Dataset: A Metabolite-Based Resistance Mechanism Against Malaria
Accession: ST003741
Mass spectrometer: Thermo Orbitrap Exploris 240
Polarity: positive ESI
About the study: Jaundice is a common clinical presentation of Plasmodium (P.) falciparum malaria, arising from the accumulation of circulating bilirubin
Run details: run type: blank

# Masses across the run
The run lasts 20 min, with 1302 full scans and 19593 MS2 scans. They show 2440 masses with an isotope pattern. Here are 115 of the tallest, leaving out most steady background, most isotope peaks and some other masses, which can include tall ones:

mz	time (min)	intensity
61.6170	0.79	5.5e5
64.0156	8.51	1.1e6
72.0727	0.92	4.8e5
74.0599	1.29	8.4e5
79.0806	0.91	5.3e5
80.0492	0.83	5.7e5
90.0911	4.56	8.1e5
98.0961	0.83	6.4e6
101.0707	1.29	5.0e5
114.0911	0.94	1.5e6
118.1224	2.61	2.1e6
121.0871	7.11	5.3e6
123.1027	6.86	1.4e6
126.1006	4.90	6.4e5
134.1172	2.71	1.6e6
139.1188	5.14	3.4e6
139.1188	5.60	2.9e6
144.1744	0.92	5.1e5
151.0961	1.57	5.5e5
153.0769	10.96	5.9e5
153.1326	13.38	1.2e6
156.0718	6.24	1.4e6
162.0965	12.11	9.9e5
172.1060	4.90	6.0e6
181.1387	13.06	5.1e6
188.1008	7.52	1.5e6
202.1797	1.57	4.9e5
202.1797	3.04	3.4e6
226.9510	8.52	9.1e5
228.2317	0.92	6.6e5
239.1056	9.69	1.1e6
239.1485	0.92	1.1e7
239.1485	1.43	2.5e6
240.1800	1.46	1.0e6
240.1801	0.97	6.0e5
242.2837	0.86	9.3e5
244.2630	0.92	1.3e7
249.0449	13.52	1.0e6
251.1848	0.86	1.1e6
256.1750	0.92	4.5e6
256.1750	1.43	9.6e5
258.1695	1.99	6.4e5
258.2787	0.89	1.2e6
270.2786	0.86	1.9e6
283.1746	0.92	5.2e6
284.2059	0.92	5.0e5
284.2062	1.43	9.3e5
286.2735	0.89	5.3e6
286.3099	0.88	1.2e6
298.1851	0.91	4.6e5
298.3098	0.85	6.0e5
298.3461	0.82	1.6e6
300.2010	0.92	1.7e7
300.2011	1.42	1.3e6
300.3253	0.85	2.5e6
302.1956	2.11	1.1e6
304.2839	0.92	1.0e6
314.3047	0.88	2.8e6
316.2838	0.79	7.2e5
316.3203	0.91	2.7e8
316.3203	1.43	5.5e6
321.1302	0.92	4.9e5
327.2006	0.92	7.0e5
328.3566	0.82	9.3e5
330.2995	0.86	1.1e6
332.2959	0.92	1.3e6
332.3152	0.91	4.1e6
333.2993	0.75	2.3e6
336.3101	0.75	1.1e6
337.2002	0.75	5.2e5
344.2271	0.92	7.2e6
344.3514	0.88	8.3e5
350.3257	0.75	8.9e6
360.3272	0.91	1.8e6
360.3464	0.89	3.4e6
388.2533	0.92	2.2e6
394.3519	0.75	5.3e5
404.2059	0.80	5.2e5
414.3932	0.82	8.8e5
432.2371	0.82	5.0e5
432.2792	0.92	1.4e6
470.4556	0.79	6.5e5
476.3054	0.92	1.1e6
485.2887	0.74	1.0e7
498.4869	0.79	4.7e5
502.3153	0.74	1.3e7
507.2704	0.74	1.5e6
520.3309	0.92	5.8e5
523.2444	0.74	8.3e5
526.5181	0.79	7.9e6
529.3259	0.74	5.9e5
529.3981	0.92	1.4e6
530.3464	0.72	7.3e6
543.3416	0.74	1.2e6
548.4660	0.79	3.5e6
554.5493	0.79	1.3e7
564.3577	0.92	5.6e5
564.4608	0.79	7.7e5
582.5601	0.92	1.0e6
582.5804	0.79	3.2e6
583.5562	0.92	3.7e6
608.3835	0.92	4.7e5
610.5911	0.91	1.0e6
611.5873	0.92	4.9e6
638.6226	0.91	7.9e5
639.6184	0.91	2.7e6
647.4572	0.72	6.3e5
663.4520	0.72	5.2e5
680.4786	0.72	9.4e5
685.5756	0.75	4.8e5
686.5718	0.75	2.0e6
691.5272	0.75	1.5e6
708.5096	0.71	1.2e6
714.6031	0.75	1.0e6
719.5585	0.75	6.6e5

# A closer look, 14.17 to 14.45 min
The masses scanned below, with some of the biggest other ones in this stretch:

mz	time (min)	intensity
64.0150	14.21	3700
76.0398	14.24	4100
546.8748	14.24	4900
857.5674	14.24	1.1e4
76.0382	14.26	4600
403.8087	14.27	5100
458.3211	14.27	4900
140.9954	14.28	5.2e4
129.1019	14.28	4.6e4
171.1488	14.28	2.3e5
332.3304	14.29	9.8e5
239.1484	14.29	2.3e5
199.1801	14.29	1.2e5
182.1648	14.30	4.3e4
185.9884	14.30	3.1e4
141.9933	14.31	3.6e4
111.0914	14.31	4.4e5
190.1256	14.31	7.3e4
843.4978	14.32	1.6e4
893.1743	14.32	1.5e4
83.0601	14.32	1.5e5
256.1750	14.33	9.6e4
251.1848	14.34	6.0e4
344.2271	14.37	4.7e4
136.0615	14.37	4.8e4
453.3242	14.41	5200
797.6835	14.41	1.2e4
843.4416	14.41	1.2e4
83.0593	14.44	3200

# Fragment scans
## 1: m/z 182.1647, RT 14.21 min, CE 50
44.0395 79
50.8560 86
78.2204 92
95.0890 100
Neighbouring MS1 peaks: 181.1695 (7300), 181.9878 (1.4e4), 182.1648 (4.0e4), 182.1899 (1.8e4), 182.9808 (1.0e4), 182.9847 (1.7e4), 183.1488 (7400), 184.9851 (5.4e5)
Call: Ion formula probably C10H20N3+. A better scan would help confirm this. Some main peaks are unassigned, so the spectrum may be mixed. The spectrum may be mixed.

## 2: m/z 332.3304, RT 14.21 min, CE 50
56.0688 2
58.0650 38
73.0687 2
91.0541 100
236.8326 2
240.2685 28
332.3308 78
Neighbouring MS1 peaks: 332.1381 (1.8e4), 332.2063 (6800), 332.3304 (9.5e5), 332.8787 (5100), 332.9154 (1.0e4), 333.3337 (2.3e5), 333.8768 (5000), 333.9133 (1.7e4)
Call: The ion is C23H42N+.
Peak assignments:
  m/z 332.3308 C23H42N+ (precursor)
  m/z 240.2685 C16H34N+ loss of C7H8
  m/z 91.0541 C7H7+
  m/z 58.0650 C3H8N+

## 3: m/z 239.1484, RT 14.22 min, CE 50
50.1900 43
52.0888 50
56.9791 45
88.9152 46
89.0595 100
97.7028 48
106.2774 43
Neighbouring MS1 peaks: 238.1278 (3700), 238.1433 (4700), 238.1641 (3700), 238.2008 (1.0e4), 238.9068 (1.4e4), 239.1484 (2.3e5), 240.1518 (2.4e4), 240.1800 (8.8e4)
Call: The ion is C10H23O6+. Some main peaks are unassigned, so the spectrum may be mixed.

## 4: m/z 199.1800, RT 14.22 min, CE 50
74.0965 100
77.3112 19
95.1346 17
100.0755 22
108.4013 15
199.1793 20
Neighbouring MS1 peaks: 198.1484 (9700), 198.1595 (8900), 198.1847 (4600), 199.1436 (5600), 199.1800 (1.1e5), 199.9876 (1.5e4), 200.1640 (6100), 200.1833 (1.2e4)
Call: Ion C11H23N2O+, likely [M+H]+ of C11H22N2O; structure open.
Peak assignments:
  m/z 199.1793 C11H23N2O+ (precursor)
  m/z 100.0755 C5H10NO+ loss of C6H13N
  m/z 74.0965 C4H12N+ loss of C7H11NO
Candidates for C11H22N2O [M+H]+, with the chance of each:
  3-cyclohexyl-1,1-diethylurea, CCN(CC)C(=O)NC1CCCCC1, p=0.22
  none of these, p=0.78

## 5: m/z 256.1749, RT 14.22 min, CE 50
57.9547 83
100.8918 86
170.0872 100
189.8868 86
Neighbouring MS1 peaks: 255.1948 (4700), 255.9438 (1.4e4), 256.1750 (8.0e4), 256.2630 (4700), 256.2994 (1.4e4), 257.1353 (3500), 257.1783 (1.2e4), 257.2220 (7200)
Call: Ion formula probably C10H26NO6+. Another ion of the same compound would help confirm this. Some main peaks are unassigned, so the spectrum may be mixed.

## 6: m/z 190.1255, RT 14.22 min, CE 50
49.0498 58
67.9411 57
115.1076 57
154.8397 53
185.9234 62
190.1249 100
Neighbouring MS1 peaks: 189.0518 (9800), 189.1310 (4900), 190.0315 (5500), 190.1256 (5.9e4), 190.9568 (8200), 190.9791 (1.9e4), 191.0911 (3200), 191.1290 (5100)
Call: The ion is C9H20NOS+. A better scan would help confirm this. Some main peaks are unassigned, so the spectrum may be mixed.

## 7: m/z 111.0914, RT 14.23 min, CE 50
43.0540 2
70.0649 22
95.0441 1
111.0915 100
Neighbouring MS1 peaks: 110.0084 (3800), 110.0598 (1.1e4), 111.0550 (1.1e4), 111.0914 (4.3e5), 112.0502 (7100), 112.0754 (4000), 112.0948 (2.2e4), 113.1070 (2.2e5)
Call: The ion is C6H11N2+.
Peak assignments:
  m/z 111.0915 C6H11N2+ (precursor)
  m/z 70.0649 C4H8N+ loss of C2H3N
  m/z 43.0540 C3H7+ loss of C3H4N2

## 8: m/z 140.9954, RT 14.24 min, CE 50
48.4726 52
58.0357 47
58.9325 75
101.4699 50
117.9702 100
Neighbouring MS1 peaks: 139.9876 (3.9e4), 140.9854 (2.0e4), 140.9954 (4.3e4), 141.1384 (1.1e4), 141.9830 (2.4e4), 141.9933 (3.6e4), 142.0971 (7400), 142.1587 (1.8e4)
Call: Reads as inorganic or metal-containing ion. A better scan would help confirm this. The spectrum may be mixed.

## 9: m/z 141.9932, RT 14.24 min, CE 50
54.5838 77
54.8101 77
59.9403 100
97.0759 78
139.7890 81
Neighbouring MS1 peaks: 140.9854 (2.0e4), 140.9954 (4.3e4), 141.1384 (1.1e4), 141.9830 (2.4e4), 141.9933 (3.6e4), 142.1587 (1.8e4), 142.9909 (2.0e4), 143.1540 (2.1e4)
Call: Reads as inorganic or metal-containing ion. A better scan would help confirm this. The spectrum may be mixed.

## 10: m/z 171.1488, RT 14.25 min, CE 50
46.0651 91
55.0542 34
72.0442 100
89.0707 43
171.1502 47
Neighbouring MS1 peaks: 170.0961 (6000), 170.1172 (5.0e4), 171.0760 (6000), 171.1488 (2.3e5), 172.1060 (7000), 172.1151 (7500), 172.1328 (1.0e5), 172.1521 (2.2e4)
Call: Ion C9H19N2O+, likely [M+H]+ of C9H18N2O; structure open.
Peak assignments:
  m/z 171.1502 C9H19N2O+ (precursor)
  m/z 89.0707 C3H9N2O+ loss of C6H10
  m/z 72.0442 C3H6NO+ loss of C6H13N
  m/z 55.0542 C4H7+ loss of C5H12N2O
  m/z 46.0651 C2H8N+ loss of C7H11NO
Candidates for C9H18N2O [M+H]+, with the chance of each:
  3-Cyclohexyl-1,1-dimethylurea, CN(C)C(=O)NC1CCCCC1, p=0.31
  none of these, p=0.69

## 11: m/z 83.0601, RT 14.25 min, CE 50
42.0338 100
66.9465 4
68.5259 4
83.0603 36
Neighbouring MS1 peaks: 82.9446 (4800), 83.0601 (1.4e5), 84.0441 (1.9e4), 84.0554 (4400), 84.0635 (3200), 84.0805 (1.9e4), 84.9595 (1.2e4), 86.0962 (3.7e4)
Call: The ion is C4H7N2+. A better scan would help confirm this.
Peak assignments:
  m/z 83.0603 C4H7N2+ (precursor)
  m/z 42.0338 C2H4N+ loss of C2H3N

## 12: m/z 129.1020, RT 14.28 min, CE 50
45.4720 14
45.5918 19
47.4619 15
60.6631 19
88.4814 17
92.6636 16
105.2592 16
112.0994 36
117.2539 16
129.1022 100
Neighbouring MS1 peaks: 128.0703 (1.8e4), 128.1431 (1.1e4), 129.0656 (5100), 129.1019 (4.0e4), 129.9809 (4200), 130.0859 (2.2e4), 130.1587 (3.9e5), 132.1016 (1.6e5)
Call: The ion is C6H13N2O+. A better scan would help confirm this.

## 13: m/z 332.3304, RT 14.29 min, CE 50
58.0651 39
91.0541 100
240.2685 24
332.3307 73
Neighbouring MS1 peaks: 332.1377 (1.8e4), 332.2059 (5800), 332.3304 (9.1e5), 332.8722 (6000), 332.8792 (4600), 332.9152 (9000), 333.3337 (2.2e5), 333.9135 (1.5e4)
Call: The ion is C23H42N+. Likely class: Benzene and substituted derivatives.
Peak assignments:
  m/z 332.3307 C23H42N+ (precursor)
  m/z 240.2685 C16H34N+ loss of C7H8
  m/z 91.0541 C7H7+
  m/z 58.0651 C3H8N+

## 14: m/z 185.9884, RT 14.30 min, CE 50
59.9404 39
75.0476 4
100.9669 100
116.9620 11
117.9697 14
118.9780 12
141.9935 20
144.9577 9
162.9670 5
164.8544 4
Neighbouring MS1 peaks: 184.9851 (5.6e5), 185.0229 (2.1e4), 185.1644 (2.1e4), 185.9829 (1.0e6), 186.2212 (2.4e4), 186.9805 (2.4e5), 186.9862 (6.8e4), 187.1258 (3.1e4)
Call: Reads as inorganic or metal-containing ion. The spectrum may be mixed.

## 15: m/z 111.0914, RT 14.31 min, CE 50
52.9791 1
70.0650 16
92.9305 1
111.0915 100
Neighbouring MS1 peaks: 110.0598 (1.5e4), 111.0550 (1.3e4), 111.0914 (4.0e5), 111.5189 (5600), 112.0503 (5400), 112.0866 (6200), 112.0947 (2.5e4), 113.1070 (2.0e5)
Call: The ion is C6H11N2+.
Peak assignments:
  m/z 111.0915 C6H11N2+ (precursor)
  m/z 70.0650 C4H8N+ loss of C2H3N

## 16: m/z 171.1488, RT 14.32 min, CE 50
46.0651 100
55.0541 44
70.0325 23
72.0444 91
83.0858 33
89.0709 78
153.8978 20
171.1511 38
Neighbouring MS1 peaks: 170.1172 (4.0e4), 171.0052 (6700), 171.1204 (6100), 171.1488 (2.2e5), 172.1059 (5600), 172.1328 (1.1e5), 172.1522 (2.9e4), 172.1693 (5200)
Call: 3-Cyclohexyl-1,1-dimethylurea, CN(C)C(=O)NC1CCCCC1; C9H18N2O, [M+H]+. No standard was run.
Peak assignments:
  m/z 89.0709 C3H9N2O+ loss of C6H10
  m/z 83.0858 C6H11+ from *C1CCCCC1
  m/z 72.0444 C3H6NO+ loss of C6H13N
  m/z 55.0541 C4H7+ loss of C5H12N2O
  m/z 46.0651 C2H8N+ loss of C7H11NO
Candidates for C9H18N2O [M+H]+, with the chance of each:
  3-Cyclohexyl-1,1-dimethylurea, CN(C)C(=O)NC1CCCCC1, p=0.92
  none of these, p=0.08

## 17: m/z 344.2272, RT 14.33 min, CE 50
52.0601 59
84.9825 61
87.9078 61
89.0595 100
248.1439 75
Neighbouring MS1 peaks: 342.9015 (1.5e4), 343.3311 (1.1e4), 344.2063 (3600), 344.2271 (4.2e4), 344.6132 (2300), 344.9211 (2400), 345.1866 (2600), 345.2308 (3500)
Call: Tentatively heptaethylene glycol, OCCOCCOCCOCCOCCOCCOCCO or a related isomer (C14H30O8, [M+NH4]+). Some main peaks are unassigned, so the spectrum may be mixed.

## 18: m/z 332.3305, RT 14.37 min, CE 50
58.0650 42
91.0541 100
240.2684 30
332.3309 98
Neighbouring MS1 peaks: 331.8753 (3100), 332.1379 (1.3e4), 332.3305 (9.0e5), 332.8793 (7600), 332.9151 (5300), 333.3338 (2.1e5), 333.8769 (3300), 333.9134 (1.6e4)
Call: Benzyl-dimethyl-tetradecylammonium, CCCCCCCCCCCCCC[N+](C)(C)Cc1ccccc1 or a close isomer (C23H42N, [M]+).
Peak assignments:
  m/z 332.3309 C23H42N+ (precursor)
  m/z 240.2684 C16H34N+ loss of C7H8
  m/z 91.0541 C7H7+
  m/z 58.0650 C3H8N+

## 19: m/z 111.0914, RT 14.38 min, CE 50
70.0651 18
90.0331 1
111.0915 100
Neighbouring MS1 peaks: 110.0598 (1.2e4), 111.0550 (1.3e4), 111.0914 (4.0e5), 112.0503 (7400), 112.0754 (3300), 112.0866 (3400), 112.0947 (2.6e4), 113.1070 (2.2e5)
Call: The ion is C6H11N2+. A better scan would help confirm this.
Peak assignments:
  m/z 111.0915 C6H11N2+ (precursor)
  m/z 70.0651 C4H8N+ loss of C2H3N

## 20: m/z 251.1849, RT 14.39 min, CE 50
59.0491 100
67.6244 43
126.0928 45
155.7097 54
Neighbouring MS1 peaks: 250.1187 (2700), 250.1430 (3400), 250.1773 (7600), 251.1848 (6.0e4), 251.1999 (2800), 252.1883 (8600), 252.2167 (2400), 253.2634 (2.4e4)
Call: The ion is C12H27O5+. A better scan would help confirm this. Some main peaks are unassigned, so the spectrum may be mixed.

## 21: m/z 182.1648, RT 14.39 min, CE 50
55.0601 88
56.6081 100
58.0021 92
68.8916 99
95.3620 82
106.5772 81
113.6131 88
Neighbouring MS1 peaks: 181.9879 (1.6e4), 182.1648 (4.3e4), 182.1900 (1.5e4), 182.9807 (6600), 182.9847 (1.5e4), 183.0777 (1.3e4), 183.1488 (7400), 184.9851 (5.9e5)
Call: The ion is C10H20N3+. A better scan would help confirm this. Some main peaks are unassigned, so the spectrum may be mixed. The spectrum may be mixed.

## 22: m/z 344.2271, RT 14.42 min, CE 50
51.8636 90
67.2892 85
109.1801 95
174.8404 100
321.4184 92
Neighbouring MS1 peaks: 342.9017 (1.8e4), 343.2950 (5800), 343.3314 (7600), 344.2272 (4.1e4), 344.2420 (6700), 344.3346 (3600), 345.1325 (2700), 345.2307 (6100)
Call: Ion formula probably C14H34NO8+. A better scan would help confirm this. Some main peaks are unassigned, so the spectrum may be mixed.

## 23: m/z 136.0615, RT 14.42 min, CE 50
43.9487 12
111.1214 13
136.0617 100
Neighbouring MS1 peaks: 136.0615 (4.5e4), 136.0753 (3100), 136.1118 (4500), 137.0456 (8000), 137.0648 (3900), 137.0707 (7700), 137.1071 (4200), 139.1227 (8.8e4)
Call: The ion is C5H6N5+. A better scan would help confirm this.

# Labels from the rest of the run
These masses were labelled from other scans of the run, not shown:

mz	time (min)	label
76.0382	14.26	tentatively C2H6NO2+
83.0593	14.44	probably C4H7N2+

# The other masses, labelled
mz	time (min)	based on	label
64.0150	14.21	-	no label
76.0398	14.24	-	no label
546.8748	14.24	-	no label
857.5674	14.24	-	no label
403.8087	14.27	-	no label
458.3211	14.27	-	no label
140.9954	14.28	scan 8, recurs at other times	probably an inorganic or metal-containing ion (perhaps background, or a peak's tail)
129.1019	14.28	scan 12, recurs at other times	probably C6H13N2O+ (perhaps background, or a peak's tail)
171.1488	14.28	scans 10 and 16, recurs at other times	3-Cyclohexyl-1,1-dimethylurea, C9H18N2O [M+H]+ (perhaps background, or a peak's tail)
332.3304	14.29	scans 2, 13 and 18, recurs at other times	Benzyl-dimethyl-tetradecylammonium or an isomer, C23H42N [M]+, usually a lab contaminant (perhaps background, or a peak's tail)
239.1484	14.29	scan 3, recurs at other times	probably C10H23O6+ (the spectrum may be mixed) (perhaps background, or a peak's tail)
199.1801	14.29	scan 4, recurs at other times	probably C11H22N2O [M+H]+ (perhaps background, or a peak's tail)
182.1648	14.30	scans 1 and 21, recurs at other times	tentatively C10H20N3+ (the spectrum may be mixed) (perhaps background, or a peak's tail)
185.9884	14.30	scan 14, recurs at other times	probably an inorganic or metal-containing ion (perhaps background, or a peak's tail)
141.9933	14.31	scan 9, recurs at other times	probably an inorganic or metal-containing ion (perhaps background, or a peak's tail)
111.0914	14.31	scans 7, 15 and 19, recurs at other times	C6H11N2+ (perhaps background, or a peak's tail)
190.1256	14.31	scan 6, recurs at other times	probably C9H20NOS+ (the spectrum may be mixed) (perhaps background, or a peak's tail)
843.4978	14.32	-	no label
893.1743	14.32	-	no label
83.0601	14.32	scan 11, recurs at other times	probably C4H7N2+ (perhaps background, or a peak's tail)
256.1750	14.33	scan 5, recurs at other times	tentatively C10H26NO6+ (the spectrum may be mixed) (perhaps background, or a peak's tail)
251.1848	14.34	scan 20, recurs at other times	probably C12H27O5+ (the spectrum may be mixed) (perhaps background, or a peak's tail)
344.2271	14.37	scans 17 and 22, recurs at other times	tentatively heptaethylene glycol or an isomer, C14H30O8 [M+NH4]+ (the spectrum may be mixed), usually a lab contaminant (perhaps background, or a peak's tail)
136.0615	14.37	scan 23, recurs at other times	probably C5H6N5+ (perhaps background, or a peak's tail)
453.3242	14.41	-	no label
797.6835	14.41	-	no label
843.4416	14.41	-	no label